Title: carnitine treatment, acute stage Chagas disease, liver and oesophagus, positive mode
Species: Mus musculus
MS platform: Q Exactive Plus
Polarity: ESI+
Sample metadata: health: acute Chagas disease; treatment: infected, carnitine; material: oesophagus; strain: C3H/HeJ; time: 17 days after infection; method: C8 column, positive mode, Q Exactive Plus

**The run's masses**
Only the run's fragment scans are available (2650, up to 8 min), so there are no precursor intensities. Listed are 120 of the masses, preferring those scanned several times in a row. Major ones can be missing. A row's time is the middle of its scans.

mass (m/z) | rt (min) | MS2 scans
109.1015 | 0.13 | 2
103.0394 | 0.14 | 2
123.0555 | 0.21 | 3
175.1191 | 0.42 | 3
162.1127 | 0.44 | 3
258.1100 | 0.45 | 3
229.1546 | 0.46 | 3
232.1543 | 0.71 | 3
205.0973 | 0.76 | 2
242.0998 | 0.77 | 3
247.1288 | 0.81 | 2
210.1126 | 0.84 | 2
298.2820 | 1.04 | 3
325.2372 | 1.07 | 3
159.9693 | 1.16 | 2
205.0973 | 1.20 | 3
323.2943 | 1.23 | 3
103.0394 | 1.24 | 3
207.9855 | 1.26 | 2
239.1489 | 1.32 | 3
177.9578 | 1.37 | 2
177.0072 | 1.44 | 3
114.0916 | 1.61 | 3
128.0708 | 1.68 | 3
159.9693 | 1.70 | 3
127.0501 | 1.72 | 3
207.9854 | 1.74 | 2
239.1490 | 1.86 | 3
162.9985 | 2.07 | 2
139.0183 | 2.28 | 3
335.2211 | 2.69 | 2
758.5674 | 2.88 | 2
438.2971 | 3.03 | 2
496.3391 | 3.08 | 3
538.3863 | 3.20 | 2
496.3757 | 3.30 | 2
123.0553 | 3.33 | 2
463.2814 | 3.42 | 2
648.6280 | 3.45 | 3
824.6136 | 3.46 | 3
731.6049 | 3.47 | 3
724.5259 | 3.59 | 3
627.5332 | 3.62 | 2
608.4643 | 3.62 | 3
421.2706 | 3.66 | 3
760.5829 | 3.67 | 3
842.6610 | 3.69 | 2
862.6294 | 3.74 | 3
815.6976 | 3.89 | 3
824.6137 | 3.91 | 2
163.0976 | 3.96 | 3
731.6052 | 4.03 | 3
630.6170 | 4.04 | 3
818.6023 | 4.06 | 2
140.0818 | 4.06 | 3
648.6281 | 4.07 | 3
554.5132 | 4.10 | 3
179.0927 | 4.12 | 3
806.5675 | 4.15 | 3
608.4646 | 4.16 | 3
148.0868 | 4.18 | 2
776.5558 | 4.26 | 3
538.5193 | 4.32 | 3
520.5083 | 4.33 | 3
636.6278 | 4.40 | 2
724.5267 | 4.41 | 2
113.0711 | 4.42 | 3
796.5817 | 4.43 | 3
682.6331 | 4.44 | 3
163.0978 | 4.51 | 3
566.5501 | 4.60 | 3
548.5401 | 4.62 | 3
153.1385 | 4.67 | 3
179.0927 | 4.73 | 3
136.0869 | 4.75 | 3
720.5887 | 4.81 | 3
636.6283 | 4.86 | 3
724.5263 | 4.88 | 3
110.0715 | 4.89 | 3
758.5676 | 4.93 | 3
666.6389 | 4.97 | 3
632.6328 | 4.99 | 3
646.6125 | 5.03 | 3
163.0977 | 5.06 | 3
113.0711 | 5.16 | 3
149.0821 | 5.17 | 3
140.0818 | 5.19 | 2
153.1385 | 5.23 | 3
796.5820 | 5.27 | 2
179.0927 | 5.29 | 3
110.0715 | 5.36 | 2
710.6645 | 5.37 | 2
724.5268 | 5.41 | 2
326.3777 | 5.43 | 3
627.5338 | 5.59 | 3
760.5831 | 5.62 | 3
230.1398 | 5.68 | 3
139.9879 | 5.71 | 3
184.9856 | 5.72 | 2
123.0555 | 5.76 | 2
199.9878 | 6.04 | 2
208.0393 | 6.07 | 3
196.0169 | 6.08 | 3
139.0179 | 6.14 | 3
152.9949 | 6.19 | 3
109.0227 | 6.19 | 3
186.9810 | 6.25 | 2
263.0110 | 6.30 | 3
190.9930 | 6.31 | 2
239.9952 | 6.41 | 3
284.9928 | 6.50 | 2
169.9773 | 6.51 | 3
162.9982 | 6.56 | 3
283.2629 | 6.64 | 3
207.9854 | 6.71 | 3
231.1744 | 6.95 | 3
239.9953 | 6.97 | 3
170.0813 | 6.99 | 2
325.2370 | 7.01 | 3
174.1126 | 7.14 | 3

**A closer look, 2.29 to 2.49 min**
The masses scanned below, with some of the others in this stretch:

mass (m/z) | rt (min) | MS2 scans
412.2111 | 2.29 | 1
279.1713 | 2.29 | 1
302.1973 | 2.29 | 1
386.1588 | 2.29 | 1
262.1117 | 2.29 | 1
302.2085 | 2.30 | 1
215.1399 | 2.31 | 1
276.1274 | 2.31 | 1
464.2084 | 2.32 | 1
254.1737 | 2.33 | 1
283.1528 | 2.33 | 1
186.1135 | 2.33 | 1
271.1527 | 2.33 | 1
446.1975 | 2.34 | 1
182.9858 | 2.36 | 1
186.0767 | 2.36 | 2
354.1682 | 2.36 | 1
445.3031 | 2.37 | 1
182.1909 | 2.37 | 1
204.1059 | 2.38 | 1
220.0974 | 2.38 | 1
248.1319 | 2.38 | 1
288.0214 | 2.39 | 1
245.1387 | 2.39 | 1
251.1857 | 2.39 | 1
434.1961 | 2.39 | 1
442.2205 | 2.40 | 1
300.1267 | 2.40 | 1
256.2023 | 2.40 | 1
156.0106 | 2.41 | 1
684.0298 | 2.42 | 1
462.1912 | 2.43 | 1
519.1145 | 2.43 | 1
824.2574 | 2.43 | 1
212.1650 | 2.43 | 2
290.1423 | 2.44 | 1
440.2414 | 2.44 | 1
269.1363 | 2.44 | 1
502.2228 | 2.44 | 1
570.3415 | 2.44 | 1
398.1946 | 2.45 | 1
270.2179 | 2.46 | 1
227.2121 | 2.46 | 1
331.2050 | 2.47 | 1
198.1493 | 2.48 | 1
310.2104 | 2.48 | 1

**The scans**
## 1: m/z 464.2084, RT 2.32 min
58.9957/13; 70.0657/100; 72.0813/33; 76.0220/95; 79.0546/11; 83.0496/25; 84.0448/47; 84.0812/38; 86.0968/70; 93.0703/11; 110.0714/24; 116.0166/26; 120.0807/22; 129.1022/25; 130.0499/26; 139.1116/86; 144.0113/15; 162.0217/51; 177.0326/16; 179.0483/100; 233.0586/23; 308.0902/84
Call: Likely 4-hydroxynonenal glutathione, CCCCCC(O)C(CC=O)SCC(NC(=O)CCC(N)C(=O)O)C(=O)NCC(=O)O or a close isomer (C19H33N3O8S, [M+H]+). (p = 0.85) Class: Carboxylic acids and derivatives.

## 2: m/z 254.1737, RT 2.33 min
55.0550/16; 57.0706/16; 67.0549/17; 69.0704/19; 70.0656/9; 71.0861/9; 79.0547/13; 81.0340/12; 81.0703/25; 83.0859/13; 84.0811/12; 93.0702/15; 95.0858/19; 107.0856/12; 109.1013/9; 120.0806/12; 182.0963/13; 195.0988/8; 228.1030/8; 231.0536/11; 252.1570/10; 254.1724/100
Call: Ion formula probably C12H25NNaO3+. This ion alone may not settle the call. (p = 0.73)

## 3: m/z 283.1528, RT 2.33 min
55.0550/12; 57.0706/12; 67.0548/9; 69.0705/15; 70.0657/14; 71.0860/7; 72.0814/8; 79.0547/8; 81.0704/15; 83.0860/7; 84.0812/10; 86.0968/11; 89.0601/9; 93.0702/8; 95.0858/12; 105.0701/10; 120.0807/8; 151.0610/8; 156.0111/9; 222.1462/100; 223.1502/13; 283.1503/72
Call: By mass alone: 81.0704 C6H9+, 70.0657 C4H8N+, 69.0705 C5H9+, 57.0706 C4H9+, 55.0550 C4H7+.

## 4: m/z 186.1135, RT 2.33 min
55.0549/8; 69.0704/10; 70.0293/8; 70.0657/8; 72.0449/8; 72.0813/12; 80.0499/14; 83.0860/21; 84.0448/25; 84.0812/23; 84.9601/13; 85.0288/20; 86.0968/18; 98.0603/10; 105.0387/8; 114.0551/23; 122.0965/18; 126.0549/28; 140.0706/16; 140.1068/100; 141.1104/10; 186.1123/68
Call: C9H16NO3+; most likely C9H15NO3 as [M+H]+. No structure assigned. (p = 0.71)

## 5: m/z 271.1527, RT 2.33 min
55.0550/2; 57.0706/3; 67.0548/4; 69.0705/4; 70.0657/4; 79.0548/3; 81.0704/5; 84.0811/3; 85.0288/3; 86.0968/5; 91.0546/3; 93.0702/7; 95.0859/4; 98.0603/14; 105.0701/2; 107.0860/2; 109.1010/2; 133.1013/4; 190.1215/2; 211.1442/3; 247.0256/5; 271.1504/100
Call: Neutral losses: C6H10O5 to 109.1010. By mass alone: 98.0603 C5H8NO+, 95.0859 C7H11+, 93.0702 C7H9+, 86.0968 C5H12N+, 81.0704 C6H9+. Possible markers: 86.0968 (leucine or isoleucine immonium). Ranked ion formulas (unconfirmed): C8H24N4O4P+ 0.12.

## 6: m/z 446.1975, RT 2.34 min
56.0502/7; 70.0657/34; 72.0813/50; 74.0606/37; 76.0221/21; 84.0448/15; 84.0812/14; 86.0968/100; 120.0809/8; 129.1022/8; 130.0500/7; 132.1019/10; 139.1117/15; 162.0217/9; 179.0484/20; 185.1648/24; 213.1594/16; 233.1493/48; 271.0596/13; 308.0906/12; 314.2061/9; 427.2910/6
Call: *NC(CCC(=O)NC(CS)C(=O)NCC(=O)O)C(=O)O with * = one 9:1 acyl chain, C19H31N3O7S, [M+H]+ (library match). Double-bond position and branching are not determined.

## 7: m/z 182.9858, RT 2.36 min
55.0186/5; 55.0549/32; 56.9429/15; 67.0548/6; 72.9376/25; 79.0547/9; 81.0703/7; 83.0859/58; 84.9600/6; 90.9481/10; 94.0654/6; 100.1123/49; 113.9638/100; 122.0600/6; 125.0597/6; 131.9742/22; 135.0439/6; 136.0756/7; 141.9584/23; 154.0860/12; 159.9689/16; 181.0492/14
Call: Reads as iron adduct ion (FeC5H7N2O2+). This scan alone may not settle the call. (p = 0.74)

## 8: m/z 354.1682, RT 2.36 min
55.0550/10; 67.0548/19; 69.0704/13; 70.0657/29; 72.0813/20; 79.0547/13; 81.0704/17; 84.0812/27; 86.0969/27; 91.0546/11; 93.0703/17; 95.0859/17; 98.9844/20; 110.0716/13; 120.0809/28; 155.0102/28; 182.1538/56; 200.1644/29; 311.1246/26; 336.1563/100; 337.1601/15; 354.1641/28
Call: By mass alone: 120.0809 C8H10N+, 86.0969 C5H12N+, 84.0812 C5H10N+, 72.0813 C4H10N+, 70.0657 C4H8N+. Possible markers: 120.0809 (phenylalanine immonium), 84.0812 (lysine or pipecolate immonium), 70.0657 (proline immonium). Ranked ion formulas (unconfirmed): C14H29NO7P+ 0.72; C19H25NNaO4+ 0.11. The first would be C14H28NO7P as [M+H]+.

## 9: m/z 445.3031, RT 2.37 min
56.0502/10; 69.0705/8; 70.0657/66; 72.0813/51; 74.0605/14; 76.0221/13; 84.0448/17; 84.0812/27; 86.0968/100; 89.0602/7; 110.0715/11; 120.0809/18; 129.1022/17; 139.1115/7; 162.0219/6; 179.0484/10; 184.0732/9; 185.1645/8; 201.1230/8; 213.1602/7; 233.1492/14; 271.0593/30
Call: C21H41N4O6+; most likely C21H40N4O6 as [M+H]+. No structure assigned. This scan alone may not settle the call. (p = 0.88)

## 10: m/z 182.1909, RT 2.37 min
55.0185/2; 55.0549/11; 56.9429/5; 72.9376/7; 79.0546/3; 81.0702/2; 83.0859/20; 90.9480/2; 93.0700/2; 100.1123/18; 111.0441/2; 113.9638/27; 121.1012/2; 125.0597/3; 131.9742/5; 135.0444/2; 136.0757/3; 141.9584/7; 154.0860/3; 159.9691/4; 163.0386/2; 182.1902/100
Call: Composition C12H24N+; not identified further.

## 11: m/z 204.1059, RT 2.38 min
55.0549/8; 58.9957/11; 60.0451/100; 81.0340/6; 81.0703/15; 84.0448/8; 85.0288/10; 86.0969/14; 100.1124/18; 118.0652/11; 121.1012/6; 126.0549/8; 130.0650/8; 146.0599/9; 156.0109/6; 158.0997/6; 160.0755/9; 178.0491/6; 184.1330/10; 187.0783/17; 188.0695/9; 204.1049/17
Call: C9H18NO2S+; most likely C9H17NO2S as [M+H]+. No structure assigned. (p = 0.90). Class: Carboxylic acids and derivatives. This scan alone may not settle the call.
Chance of each structure for C9H17NO2S [M+H]+:
  2-pentyl-1,3-thiazolidine-4-carboxylic acid, CCCCCC1NC(C(=O)O)CS1, p=0.33
  2-pentan-2-yl-1,3-thiazolidine-4-carboxylic acid, CCCC(C)C1NC(C(=O)O)CS1, p=0.05
  something else, p=0.62

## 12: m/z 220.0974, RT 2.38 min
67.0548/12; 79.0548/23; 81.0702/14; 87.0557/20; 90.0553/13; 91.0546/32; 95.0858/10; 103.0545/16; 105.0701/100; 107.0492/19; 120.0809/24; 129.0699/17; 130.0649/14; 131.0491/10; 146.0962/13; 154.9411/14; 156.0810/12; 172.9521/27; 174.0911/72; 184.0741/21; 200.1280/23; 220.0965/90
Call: Neutral losses: CH2O2 + H2O to 156.0810, C5H7NO3 to 91.0546. Ion formula probably C12H14NO3+. (p = 0.83)

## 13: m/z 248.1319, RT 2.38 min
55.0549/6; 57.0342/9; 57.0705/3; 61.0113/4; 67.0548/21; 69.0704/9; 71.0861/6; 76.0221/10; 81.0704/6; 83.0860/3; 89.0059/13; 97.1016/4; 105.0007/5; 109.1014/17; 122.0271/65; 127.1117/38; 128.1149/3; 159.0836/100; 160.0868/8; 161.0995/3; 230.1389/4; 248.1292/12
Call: C11H22NO3S+; most likely C11H21NO3S as [M+H]+. No structure assigned. (p = 0.99). Class: Carboxylic acids and derivatives.
Chance of each structure for C11H21NO3S [M+H]+:
  CCCCCC(=O)CCSCC(N)C(=O)O (in silico), p=0.16
  something else, p=0.84

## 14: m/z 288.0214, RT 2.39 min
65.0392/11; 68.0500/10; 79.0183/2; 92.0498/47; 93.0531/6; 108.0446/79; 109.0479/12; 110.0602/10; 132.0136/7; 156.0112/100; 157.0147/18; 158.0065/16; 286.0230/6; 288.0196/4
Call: [M+H]+ of C10H10ClN3O3S; best candidate, uncertain: Cc1onc(NS(=O)(=O)c2ccc(N)cc2)c1Cl. This scan alone may not settle the call. (p = 0.52).
Chance of each structure for C10H10ClN3O3S [M+H]+:
  Cc1onc(NS(=O)(=O)c2ccc(N)cc2)c1Cl, p=0.52
  something else, p=0.48

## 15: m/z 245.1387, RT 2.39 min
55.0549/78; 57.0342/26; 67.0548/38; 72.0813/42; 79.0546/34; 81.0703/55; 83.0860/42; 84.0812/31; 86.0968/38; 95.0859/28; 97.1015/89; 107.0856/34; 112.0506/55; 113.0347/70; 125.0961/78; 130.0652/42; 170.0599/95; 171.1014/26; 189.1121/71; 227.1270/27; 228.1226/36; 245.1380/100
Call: Neutral losses: C6H10O5 to 83.0860. By mass alone: 130.0652 C9H8N+, 112.0506 C4H6N3O+, 97.1015 C7H13+, 81.0703 C6H9+, 55.0549 C4H7+. Possible markers: 130.0652 (indole methylene).

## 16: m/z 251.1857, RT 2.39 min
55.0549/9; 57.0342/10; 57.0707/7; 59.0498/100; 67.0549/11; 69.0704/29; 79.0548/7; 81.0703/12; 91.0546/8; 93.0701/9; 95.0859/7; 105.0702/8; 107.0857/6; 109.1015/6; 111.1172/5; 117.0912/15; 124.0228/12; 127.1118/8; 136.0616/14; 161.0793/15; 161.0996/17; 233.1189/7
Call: C12H27O5+; most likely C12H26O5 as [M+H]+. No structure assigned. (p = 0.77).
Chance of each structure for C12H26O5 [M+H]+:
  Tetrapropylene glycol, CC(O)COC(C)COC(C)COC(C)CO, p=0.44
  CC(O)COC(C)COCC(C)OCC(C)O, p=0.06
  6-[2-(2-hydroxypropoxy)propoxy]hexane-1,2-diol, CC(O)COC(C)COCCCCC(O)CO, p=0.04
  something else, p=0.46

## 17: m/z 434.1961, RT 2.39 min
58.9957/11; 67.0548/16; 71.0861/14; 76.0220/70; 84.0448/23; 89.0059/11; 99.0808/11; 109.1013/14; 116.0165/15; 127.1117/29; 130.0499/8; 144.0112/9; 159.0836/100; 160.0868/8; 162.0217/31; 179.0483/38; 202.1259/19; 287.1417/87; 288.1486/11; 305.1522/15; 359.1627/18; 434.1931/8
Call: C18H32N3O7S+; most likely C18H31N3O7S as [M+H]+. No structure assigned. (p = 0.97). Class: Carboxylic acids and derivatives.
Chance of each structure for C18H31N3O7S [M+H]+:
  CCCCCC(=O)CCSCC(NC(=O)CCC(N)C(=O)O)C(=O)NCC(=O)O (in silico), p=0.21
  something else, p=0.79

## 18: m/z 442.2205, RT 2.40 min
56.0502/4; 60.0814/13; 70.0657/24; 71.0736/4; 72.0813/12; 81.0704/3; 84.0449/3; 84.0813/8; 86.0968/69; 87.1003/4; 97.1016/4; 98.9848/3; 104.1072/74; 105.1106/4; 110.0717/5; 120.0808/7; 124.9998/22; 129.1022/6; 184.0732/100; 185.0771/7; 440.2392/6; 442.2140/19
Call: C18H37NO9P+; most likely C18H36NO9P as [M+H]+. No structure assigned. (p = 0.87)

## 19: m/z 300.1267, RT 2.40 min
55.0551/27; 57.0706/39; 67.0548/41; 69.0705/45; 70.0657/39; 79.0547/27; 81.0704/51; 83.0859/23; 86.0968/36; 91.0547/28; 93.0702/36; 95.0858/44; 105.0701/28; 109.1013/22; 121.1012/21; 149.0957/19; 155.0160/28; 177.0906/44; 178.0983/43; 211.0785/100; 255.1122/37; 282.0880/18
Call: By mass alone: 95.0858 C7H11+, 81.0704 C6H9+, 70.0657 C4H8N+, 69.0705 C5H9+, 67.0548 C5H7+. Possible markers: 70.0657 (proline immonium). Ranked ion formulas (unconfirmed): C14H22NO4S+ 0.70. The first would be C14H21NO4S as [M+H]+.

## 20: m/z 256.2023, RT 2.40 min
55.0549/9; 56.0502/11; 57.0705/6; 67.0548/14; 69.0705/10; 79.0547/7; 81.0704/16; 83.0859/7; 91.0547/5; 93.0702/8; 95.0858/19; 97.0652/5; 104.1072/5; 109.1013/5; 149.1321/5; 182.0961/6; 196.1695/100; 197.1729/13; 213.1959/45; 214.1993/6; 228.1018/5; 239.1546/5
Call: By mass alone: 95.0858 C7H11+, 81.0704 C6H9+, 69.0705 C5H9+, 67.0548 C5H7+, 56.0502 C3H6N+. Ranked ion formulas (unconfirmed): C13H26N3O2+ 0.81. The first would be C13H25N3O2 as [M+H]+.

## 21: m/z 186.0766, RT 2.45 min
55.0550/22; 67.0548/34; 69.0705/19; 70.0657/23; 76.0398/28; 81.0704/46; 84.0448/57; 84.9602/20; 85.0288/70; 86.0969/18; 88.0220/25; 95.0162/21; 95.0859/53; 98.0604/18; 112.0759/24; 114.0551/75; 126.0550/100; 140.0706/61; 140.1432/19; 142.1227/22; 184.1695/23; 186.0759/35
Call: Neutral losses: CH2O2 to 140.0706, C2H4O2 to 126.0550, C2H2O3 to 112.0759. Ion formula probably C8H12NO4+. (p = 0.85)

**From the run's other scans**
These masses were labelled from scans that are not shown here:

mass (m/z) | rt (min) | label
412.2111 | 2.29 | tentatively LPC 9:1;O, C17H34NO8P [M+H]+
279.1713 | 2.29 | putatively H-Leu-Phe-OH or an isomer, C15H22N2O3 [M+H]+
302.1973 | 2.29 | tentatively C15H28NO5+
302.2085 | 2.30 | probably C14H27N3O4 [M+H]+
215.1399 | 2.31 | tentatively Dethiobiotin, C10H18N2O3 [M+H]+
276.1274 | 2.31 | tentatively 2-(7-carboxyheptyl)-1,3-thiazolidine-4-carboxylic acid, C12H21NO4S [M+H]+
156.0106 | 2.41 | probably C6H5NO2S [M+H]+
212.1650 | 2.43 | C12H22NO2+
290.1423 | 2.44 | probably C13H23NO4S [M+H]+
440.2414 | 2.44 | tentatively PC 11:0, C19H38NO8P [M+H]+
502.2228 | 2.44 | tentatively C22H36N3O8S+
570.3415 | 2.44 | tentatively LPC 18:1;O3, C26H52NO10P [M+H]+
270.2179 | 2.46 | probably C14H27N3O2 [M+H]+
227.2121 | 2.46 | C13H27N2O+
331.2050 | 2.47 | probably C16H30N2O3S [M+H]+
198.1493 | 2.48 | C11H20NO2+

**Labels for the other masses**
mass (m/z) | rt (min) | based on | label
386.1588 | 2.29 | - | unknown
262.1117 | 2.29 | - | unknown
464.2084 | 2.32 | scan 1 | likely 4-hydroxynonenal glutathione or an isomer, C19H33N3O8S [M+H]+
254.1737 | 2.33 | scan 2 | tentatively C12H25NNaO3+
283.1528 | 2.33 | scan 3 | unknown
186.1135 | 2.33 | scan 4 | probably C9H15NO3 [M+H]+
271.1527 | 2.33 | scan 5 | unknown
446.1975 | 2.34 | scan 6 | probably C19H31N3O7S [M+H]+
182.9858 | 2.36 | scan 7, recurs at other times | probably an iron adduct ion (perhaps background, or a peak's tail)
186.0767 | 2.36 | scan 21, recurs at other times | tentatively C8H12NO4+ (perhaps background, or a peak's tail)
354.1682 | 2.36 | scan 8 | unknown
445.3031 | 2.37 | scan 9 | probably C21H40N4O6 [M+H]+
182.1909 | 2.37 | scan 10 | probably C12H24N+
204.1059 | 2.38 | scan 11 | probably C9H17NO2S [M+H]+
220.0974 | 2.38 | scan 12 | tentatively C12H14NO3+
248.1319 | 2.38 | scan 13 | probably C11H21NO3S [M+H]+
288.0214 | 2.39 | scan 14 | tentatively Cc1onc(NS(=O)(=O)c2ccc(N)cc2)c1Cl, C10H10ClN3O3S [M+H]+, often an added standard
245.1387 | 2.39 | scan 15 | unknown
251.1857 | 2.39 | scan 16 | probably C12H26O5 [M+H]+
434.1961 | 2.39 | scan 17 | probably C18H31N3O7S [M+H]+
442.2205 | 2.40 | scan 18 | probably C18H36NO9P [M+H]+
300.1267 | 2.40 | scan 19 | unknown
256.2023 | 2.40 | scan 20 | unknown
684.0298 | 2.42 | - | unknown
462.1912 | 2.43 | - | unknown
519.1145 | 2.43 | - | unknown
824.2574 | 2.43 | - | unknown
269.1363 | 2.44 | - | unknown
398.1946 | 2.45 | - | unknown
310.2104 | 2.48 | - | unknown